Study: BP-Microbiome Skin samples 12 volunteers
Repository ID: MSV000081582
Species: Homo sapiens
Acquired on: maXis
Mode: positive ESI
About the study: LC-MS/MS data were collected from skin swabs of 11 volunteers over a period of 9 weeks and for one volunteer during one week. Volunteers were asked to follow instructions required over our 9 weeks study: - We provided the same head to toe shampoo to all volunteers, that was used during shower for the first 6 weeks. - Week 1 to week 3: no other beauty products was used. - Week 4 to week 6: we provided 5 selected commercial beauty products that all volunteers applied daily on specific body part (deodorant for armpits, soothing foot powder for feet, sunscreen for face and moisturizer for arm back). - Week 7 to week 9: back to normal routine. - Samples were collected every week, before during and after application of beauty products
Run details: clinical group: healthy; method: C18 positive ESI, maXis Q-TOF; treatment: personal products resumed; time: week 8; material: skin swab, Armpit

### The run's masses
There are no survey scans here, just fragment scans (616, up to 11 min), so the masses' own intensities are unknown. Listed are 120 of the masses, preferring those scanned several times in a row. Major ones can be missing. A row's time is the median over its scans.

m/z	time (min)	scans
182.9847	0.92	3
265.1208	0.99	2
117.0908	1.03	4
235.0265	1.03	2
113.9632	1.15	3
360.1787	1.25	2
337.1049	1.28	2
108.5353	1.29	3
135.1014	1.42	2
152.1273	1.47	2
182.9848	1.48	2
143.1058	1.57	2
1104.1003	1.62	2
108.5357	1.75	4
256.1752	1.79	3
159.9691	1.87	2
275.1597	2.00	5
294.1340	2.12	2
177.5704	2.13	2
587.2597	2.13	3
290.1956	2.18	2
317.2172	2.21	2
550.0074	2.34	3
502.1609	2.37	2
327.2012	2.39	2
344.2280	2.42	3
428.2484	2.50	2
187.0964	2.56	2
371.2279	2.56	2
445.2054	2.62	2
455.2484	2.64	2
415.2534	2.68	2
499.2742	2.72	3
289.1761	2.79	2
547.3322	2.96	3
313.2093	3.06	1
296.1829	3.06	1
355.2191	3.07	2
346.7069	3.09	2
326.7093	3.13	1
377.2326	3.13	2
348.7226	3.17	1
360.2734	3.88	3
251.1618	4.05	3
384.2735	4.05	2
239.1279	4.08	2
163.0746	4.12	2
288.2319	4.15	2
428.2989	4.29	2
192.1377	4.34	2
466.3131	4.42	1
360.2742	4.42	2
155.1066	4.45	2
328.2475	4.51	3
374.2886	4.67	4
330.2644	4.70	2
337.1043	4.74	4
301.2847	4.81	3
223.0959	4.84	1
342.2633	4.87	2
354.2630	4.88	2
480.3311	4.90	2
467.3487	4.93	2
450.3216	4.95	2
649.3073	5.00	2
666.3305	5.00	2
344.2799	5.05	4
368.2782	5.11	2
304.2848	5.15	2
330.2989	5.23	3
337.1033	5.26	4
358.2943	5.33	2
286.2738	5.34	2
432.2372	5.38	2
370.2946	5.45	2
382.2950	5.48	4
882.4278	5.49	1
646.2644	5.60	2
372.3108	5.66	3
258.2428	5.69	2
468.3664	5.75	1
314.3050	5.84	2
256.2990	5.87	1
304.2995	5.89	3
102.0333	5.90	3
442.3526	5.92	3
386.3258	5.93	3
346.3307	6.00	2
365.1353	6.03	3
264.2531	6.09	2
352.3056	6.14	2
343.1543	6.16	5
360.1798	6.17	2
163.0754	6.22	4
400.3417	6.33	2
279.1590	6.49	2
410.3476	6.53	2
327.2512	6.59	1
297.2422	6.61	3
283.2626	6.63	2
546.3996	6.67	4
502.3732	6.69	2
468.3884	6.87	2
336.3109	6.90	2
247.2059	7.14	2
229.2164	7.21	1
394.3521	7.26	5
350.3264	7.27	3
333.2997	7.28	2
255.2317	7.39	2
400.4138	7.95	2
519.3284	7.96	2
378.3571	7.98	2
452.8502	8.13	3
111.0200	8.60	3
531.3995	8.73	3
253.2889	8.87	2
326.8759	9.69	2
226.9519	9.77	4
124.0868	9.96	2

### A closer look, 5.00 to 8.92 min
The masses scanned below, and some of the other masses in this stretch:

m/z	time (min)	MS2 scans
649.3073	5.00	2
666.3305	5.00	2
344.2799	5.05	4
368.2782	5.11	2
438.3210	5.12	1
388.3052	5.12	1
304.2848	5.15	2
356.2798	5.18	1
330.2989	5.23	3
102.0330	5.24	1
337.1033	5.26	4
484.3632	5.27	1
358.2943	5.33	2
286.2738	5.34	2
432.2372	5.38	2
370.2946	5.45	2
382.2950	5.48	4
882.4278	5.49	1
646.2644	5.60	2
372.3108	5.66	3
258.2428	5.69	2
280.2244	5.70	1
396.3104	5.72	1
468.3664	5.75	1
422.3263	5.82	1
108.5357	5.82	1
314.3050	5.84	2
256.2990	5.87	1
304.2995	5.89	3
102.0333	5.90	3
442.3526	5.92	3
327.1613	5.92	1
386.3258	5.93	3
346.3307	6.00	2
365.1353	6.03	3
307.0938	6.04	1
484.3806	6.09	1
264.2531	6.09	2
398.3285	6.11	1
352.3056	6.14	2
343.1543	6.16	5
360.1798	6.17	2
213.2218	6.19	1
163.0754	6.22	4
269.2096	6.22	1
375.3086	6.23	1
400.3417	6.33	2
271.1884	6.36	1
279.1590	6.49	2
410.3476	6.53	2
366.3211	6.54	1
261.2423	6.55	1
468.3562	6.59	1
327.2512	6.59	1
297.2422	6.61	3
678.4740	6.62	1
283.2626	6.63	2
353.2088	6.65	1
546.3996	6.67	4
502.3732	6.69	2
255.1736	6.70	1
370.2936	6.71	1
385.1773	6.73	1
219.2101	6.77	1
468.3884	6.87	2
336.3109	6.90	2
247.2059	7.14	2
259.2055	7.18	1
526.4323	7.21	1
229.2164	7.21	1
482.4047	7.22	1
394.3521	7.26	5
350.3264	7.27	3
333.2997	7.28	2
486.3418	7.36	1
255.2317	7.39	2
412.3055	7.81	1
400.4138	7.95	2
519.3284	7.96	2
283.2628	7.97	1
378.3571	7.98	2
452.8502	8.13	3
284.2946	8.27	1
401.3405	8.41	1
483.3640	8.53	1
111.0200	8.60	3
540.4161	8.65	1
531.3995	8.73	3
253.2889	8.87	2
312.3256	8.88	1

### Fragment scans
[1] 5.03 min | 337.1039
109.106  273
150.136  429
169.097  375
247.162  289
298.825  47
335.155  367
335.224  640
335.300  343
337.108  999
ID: Ion formula probably C18H18NaO5+. Another ion of the same compound would help confirm this. Much of the strong signal is not assigned to this ion.

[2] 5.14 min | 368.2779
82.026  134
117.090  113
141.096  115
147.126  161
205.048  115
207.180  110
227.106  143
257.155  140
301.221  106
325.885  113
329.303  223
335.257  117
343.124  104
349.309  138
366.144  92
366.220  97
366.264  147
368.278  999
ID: Ion formula probably C21H38NO4+. This scan alone may not settle the call.

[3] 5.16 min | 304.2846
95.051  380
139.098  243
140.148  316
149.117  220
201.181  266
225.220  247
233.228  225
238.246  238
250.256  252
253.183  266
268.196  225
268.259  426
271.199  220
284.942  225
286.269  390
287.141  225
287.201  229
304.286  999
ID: Ion formula probably C17H38NO3+. This scan alone may not settle the call.

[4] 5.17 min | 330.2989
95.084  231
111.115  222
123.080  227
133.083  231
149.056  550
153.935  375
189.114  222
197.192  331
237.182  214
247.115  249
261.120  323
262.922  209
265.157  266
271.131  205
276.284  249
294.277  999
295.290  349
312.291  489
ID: Ion formula probably C19H40NO3+. Much of the strong signal is not assigned to this ion.

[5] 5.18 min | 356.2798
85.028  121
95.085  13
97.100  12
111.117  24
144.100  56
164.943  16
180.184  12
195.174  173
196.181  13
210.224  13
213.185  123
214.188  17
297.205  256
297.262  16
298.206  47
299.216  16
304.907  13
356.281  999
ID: acylcarnitine; CAR 13:1; C20H37NO4; [M+H]+. Double-bond position and branching are not determined.
Annotated peaks: m/z 85.028 C4H5O2+; m/z 95.085 C7H11+; m/z 97.100 C7H13+; m/z 111.117 C8H15+; m/z 195.174 C13H23O+; m/z 213.185 C13H25O2+; m/z 297.205 C17H29O4+ (C3H9N lost); m/z 356.281 C20H38NO4+ (precursor)

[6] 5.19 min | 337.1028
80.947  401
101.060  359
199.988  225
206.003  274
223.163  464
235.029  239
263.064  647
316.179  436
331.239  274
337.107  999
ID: Ion formula probably C18H18NaO5+. Another ion of the same compound would help confirm this. Much of the strong signal is not assigned to this ion.

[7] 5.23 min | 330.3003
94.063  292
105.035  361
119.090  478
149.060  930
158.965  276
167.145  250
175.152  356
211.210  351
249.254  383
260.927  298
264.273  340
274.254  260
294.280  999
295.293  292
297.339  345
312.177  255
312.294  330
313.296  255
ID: The ion is C19H40NO3+. Much of the strong signal is not assigned to this ion.

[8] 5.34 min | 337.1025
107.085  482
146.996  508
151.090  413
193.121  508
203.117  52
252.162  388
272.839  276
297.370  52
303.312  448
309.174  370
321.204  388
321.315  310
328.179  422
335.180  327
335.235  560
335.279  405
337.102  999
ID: Ion formula probably C18H18NaO5+. Another ion of the same compound would help confirm this. Much of the strong signal is not assigned to this ion.

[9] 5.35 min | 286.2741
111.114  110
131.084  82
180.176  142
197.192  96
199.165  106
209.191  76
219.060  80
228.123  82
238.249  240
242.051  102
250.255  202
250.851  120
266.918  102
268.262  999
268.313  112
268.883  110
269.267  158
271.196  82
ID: Ion C17H36NO2+, likely [M+H]+ of C17H35NO2; structure open.

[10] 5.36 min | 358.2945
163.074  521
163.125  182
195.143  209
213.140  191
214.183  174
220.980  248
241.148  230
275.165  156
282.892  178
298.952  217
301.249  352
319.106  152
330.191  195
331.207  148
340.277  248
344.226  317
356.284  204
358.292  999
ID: Ion formula probably C20H40NO4+. This scan alone may not settle the call. Much of the strong signal is not assigned to this ion.

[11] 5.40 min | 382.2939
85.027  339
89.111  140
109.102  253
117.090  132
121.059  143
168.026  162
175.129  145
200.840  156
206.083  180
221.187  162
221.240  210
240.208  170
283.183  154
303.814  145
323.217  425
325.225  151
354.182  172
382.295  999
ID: Ion formula probably C22H40NO4+. This scan alone may not settle the call. Much of the strong signal is not assigned to this ion.

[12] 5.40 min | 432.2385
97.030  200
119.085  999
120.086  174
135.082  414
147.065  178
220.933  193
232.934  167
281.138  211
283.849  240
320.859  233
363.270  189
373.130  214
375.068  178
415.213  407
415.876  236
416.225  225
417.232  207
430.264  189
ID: The ion is C24H34NO6+. This scan alone may not settle the call. Much of the strong signal is not assigned to this ion.

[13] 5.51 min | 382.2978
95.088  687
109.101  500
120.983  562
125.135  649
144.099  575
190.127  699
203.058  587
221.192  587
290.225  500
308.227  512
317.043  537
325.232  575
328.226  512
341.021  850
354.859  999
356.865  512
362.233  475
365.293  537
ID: Ion formula probably C22H40NO4+. This scan alone may not settle the call. Much of the strong signal is not assigned to this ion.

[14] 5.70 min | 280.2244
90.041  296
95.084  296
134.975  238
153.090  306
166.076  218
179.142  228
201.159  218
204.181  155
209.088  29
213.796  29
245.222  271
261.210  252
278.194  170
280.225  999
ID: The ion is C15H31NNaO2+. Another ion of the same compound would help confirm this.

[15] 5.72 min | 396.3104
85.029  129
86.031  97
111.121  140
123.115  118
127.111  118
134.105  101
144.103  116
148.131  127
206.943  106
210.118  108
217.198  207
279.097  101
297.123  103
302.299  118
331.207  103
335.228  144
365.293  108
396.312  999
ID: [M+H]+ of CAR 16:2, C23H41NO4 (rule-based lipid annotation).
Annotated peaks: m/z 85.029 C4H5O2+; m/z 123.115 C9H15+; m/z 127.111 C8H15O+; m/z 144.103 C7H14NO2+; m/z 396.312 C23H42NO4+ (precursor)

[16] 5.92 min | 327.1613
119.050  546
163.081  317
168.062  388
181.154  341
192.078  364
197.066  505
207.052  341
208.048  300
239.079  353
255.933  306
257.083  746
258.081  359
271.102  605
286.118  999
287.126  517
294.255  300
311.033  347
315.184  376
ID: Ion formula probably C20H23O4+. This scan alone may not settle the call. Much of the strong signal is not assigned to this ion.

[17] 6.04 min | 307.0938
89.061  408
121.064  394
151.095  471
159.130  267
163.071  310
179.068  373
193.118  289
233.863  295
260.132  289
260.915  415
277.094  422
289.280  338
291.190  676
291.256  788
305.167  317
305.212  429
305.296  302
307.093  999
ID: Ion formula probably C17H16NaO4+. Another ion of the same compound would help confirm this. Much of the strong signal is not assigned to this ion.

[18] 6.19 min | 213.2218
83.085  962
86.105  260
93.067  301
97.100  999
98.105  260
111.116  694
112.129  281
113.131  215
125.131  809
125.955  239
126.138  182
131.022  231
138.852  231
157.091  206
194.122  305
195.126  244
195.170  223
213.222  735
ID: Ion formula probably C14H29O+.
Annotated peaks: m/z 83.085 C6H11+; m/z 97.100 C7H13+; m/z 111.116 C8H15+; m/z 113.131 C8H17+; m/z 125.131 C9H17+ (C5H12O lost); m/z 213.222 C14H29O+ (precursor)

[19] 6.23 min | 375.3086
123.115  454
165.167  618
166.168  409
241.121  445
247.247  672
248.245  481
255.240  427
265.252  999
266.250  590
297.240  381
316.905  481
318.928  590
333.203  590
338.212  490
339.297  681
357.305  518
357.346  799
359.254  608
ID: Ion formula probably C21H43O5+. This scan alone may not settle the call. Much of the strong signal is not assigned to this ion.

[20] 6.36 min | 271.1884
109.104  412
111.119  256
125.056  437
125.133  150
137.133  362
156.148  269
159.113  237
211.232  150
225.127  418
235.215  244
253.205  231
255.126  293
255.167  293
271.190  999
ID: Ion formula probably C15H27O4+. Possibly formed in the source. Much of the strong signal is not assigned to this ion.

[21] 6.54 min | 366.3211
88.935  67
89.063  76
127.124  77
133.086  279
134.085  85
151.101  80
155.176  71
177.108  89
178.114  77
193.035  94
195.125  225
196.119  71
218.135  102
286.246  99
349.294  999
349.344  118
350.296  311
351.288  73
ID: Ion C19H44NO5+, likely [M+NH4]+ of C19H40O5; structure open. This scan alone may not settle the call.
Annotated peaks: m/z 196.119 C7H18NO5+; m/z 349.294 C19H41O5+ (NH3 lost)
Possible structures for C19H40O5 [M+NH4]+ (probability): 0.14 2-[2-[2-(2-undecoxyethoxy)ethoxy]ethoxy]ethanol, CCCCCCCCCCCOCCOCCOCCOCCO; 0.06 2-[2-[2-[2-(9-methyldecoxy)ethoxy]ethoxy]ethoxy]ethanol, CC(C)CCCCCCCCOCCOCCOCCOCCO; 0.03 2-[2-[2-[2-(8-methyldecoxy)ethoxy]ethoxy]ethoxy]ethanol, CCC(C)CCCCCCCOCCOCCOCCOCCO; 0.77 something else

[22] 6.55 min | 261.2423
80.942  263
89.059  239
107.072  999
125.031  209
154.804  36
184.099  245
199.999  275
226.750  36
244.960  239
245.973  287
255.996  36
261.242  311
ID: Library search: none. Tentative formulas, best first: C15H33O3+, score 0.13. Low-mass fragments fit 89.059 C4H9O2+. Possible markers: 89.059 (polyethylene glycol unit).

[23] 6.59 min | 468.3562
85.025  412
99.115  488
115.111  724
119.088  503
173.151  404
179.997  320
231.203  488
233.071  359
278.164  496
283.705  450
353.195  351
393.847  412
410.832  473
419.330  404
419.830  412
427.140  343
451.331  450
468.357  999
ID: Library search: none. Formula: undetermined. Mass differences fit NH3 to 451.331.

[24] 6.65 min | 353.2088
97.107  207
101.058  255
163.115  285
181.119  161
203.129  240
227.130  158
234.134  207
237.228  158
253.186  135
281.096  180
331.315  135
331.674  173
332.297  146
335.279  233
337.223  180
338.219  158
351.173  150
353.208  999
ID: Ion formula probably C18H34KO4+. Another ion of the same compound would help confirm this. Much of the strong signal is not assigned to this ion.

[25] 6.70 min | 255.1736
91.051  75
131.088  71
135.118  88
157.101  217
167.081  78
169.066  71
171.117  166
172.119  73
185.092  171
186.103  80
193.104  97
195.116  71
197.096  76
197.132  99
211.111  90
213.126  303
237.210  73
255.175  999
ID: Ion formula probably C18H23O+.

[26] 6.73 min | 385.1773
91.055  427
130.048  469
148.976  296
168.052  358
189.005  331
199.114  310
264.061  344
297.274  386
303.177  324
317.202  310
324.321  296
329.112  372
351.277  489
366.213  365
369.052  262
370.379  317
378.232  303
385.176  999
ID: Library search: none. Formula: undetermined. Mass differences fit C4H8 to 329.112. Low-mass fragments fit 91.055 C7H7+. Possible markers: 91.055 (benzyl or tropylium).

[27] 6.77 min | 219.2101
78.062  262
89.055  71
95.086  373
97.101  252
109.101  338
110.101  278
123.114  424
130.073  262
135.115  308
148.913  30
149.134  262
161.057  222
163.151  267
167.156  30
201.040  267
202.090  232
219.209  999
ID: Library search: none. Formula: undetermined. Low-mass fragments fit 97.101 C7H13+, 95.086 C7H11+.

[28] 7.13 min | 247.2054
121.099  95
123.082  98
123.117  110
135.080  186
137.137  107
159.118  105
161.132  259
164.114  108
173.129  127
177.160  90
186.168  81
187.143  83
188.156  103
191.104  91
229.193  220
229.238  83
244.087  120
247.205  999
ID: The ion is C17H27O+.

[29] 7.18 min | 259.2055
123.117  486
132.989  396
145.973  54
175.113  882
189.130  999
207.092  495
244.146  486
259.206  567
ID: Ion formula probably C18H27O+.

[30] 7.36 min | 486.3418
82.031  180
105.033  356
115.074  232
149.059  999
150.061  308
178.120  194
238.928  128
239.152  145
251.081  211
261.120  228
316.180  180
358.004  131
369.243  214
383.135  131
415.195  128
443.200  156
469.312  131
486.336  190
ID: Ion formula probably C26H48NO7+.

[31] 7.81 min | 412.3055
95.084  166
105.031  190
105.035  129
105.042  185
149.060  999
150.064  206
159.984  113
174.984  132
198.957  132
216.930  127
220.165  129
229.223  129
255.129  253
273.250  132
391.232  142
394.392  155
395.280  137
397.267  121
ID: Ion formula probably C23H42NO5+.

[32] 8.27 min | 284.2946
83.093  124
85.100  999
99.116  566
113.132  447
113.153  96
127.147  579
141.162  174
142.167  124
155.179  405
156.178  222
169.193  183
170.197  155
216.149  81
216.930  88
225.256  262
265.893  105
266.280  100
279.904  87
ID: The ion is C18H38NO+.
Annotated peaks: m/z 85.100 C6H13+; m/z 99.116 C7H15+; m/z 113.132 C8H17+; m/z 127.147 C9H19+; m/z 155.179 C11H23+; m/z 169.193 C12H25+; m/z 225.256 C16H33+ (C2H5NO lost)

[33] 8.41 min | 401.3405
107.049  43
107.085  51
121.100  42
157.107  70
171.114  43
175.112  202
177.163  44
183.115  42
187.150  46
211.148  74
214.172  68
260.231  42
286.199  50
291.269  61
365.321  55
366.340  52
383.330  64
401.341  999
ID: The ion is C27H45O2+.
Annotated peaks: m/z 107.049 C7H7O+; m/z 107.085 C8H11+; m/z 121.100 C9H13+; m/z 175.112 C12H15O+; m/z 177.163 C13H21+; m/z 183.115 C14H15+; m/z 211.148 C16H19+; m/z 291.269 C20H35O+; m/z 365.321 C27H41+ (2 H2O lost); m/z 383.330 C27H43O+ (H2O lost); m/z 401.341 C27H45O2+ (precursor)
Possible structures for C27H44O2 [M+H]+ (probability): 0.28 alfacalcidol, C=C1C(=CC=C2CCCC3(C)C2CCC3C(C)CCCC(C)C)CC(O)CC1O; 0.07 7-Dehydrocholesterol 5,6-oxide, CC(C)CCCC(C)C1CCC2C3=CC4OC45CC(O)CCC5(C)C3CCC21C; 0.06 CC(C)CCCC(C)C1CCC2C3CCC45OC4C(=O)CCC5(C)C3CCC12C; 0.59 something else

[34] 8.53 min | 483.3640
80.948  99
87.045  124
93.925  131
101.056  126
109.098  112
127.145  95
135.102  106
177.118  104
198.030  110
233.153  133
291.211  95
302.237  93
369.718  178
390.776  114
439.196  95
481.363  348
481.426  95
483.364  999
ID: Ion formula probably C26H52NaO6+. Another ion of the same compound would help confirm this.

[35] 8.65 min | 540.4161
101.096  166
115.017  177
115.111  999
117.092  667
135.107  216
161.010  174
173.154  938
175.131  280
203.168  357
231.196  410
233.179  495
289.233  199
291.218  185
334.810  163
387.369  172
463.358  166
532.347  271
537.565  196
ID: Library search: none. Formula: undetermined.

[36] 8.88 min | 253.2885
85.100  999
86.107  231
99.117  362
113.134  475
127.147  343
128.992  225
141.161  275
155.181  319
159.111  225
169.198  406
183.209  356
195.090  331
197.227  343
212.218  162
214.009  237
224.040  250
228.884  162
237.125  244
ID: The ion is C18H37+. Much of the strong signal is not assigned to this ion.

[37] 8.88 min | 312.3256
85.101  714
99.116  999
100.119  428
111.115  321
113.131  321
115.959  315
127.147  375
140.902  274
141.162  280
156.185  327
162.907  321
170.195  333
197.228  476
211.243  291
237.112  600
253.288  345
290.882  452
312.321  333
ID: Ion formula probably C20H42NO+. Much of the strong signal is not assigned to this ion.

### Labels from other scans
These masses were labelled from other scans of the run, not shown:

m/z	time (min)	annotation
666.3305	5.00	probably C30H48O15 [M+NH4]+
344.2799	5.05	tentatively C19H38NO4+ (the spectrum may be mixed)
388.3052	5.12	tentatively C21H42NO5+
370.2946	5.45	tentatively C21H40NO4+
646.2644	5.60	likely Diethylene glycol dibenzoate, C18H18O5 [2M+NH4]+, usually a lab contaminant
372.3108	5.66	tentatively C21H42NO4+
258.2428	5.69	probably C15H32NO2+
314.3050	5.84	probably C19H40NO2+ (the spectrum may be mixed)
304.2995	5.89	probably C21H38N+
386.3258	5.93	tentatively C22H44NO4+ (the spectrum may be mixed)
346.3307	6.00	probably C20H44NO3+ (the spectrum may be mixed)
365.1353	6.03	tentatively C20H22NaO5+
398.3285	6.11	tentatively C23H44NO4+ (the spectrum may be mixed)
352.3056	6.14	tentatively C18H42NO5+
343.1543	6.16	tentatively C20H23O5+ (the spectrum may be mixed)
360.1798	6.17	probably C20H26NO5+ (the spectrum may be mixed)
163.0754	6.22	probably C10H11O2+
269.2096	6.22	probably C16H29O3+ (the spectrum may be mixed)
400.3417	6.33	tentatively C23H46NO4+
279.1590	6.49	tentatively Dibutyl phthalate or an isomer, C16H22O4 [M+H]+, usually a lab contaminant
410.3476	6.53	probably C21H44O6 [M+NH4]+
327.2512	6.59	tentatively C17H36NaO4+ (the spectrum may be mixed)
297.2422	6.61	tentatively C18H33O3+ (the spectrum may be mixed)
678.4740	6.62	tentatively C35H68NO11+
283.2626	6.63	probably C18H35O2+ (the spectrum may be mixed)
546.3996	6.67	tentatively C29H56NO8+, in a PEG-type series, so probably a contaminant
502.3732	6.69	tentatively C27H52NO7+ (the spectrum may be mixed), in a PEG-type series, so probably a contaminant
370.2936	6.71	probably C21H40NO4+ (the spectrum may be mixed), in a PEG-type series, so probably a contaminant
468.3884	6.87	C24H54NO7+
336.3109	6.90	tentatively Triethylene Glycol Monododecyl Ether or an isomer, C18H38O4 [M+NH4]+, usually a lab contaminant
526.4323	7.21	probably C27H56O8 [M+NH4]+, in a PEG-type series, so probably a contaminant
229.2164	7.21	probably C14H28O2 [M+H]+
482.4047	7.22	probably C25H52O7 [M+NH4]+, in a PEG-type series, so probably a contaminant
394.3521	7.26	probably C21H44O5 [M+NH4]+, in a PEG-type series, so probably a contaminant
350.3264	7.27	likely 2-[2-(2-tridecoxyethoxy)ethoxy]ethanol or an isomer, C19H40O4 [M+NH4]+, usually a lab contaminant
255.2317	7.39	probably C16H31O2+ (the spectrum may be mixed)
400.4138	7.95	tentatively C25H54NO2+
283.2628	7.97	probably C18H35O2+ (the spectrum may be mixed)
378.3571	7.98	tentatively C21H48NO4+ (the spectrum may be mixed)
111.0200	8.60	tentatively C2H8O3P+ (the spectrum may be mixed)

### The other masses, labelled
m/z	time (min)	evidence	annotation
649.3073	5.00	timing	probably [M+H]+ of the molecule that gives 666.3305 (C30H48O15)
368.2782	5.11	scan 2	tentatively C21H38NO4+
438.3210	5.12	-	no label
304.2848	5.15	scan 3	tentatively C17H38NO3+
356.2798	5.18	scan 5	CAR 13:1, C20H37NO4 [M+H]+
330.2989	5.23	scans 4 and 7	tentatively C19H40NO3+ (the spectrum may be mixed)
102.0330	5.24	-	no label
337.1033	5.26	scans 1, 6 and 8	tentatively C18H18NaO5+ (the spectrum may be mixed)
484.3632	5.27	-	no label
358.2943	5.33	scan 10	tentatively C20H40NO4+ (the spectrum may be mixed)
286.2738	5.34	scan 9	probably C17H35NO2 [M+H]+
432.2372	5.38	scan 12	probably C24H34NO6+ (the spectrum may be mixed)
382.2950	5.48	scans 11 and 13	tentatively C22H40NO4+ (the spectrum may be mixed)
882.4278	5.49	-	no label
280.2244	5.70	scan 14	probably C15H31NNaO2+
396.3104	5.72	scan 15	CAR 16:2, C23H41NO4 [M+H]+
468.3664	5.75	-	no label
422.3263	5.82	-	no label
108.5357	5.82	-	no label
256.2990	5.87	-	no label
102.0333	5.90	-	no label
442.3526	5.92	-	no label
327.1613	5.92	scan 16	tentatively C20H23O4+ (the spectrum may be mixed)
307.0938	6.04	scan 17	tentatively C17H16NaO4+ (the spectrum may be mixed)
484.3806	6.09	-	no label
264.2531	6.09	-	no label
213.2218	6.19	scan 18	tentatively C14H29O+
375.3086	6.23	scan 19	tentatively C21H43O5+ (the spectrum may be mixed)
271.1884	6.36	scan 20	tentatively C15H27O4+ (the spectrum may be mixed)
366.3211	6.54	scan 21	probably C19H40O5 [M+NH4]+
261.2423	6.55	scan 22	no label
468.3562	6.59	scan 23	no label
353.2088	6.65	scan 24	tentatively C18H34KO4+ (the spectrum may be mixed)
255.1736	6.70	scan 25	tentatively C18H23O+
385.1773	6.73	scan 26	no label
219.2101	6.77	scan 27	no label
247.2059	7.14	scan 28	probably C17H27O+
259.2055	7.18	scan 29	tentatively C18H27O+
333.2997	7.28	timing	probably [M+H]+ of the molecule that gives 350.3264 (likely 2-[2-(2-tridecoxyethoxy)ethoxy]ethanol or an isomer), usually a lab contaminant
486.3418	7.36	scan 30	tentatively C26H48NO7+
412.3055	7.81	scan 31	tentatively C23H42NO5+
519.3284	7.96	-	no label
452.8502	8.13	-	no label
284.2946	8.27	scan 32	C18H38NO+
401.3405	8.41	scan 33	C27H45O2+
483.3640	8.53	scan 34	tentatively C26H52NaO6+
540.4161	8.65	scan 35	no label
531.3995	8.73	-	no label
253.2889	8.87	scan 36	probably C18H37+ (the spectrum may be mixed)
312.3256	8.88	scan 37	tentatively C20H42NO+ (the spectrum may be mixed)

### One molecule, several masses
- At 5.00 min, 2 masses probably come from one molecule, C30H48O15: 666.3305 [M+NH4]+ and 649.3073 [M+H]+.
- At 7.27 min, 2 masses probably come from one molecule, likely 2-[2-(2-tridecoxyethoxy)ethoxy]ethanol or an isomer (C19H40O4), usually a lab contaminant: 350.3264 [M+NH4]+ and 333.2997 [M+H]+.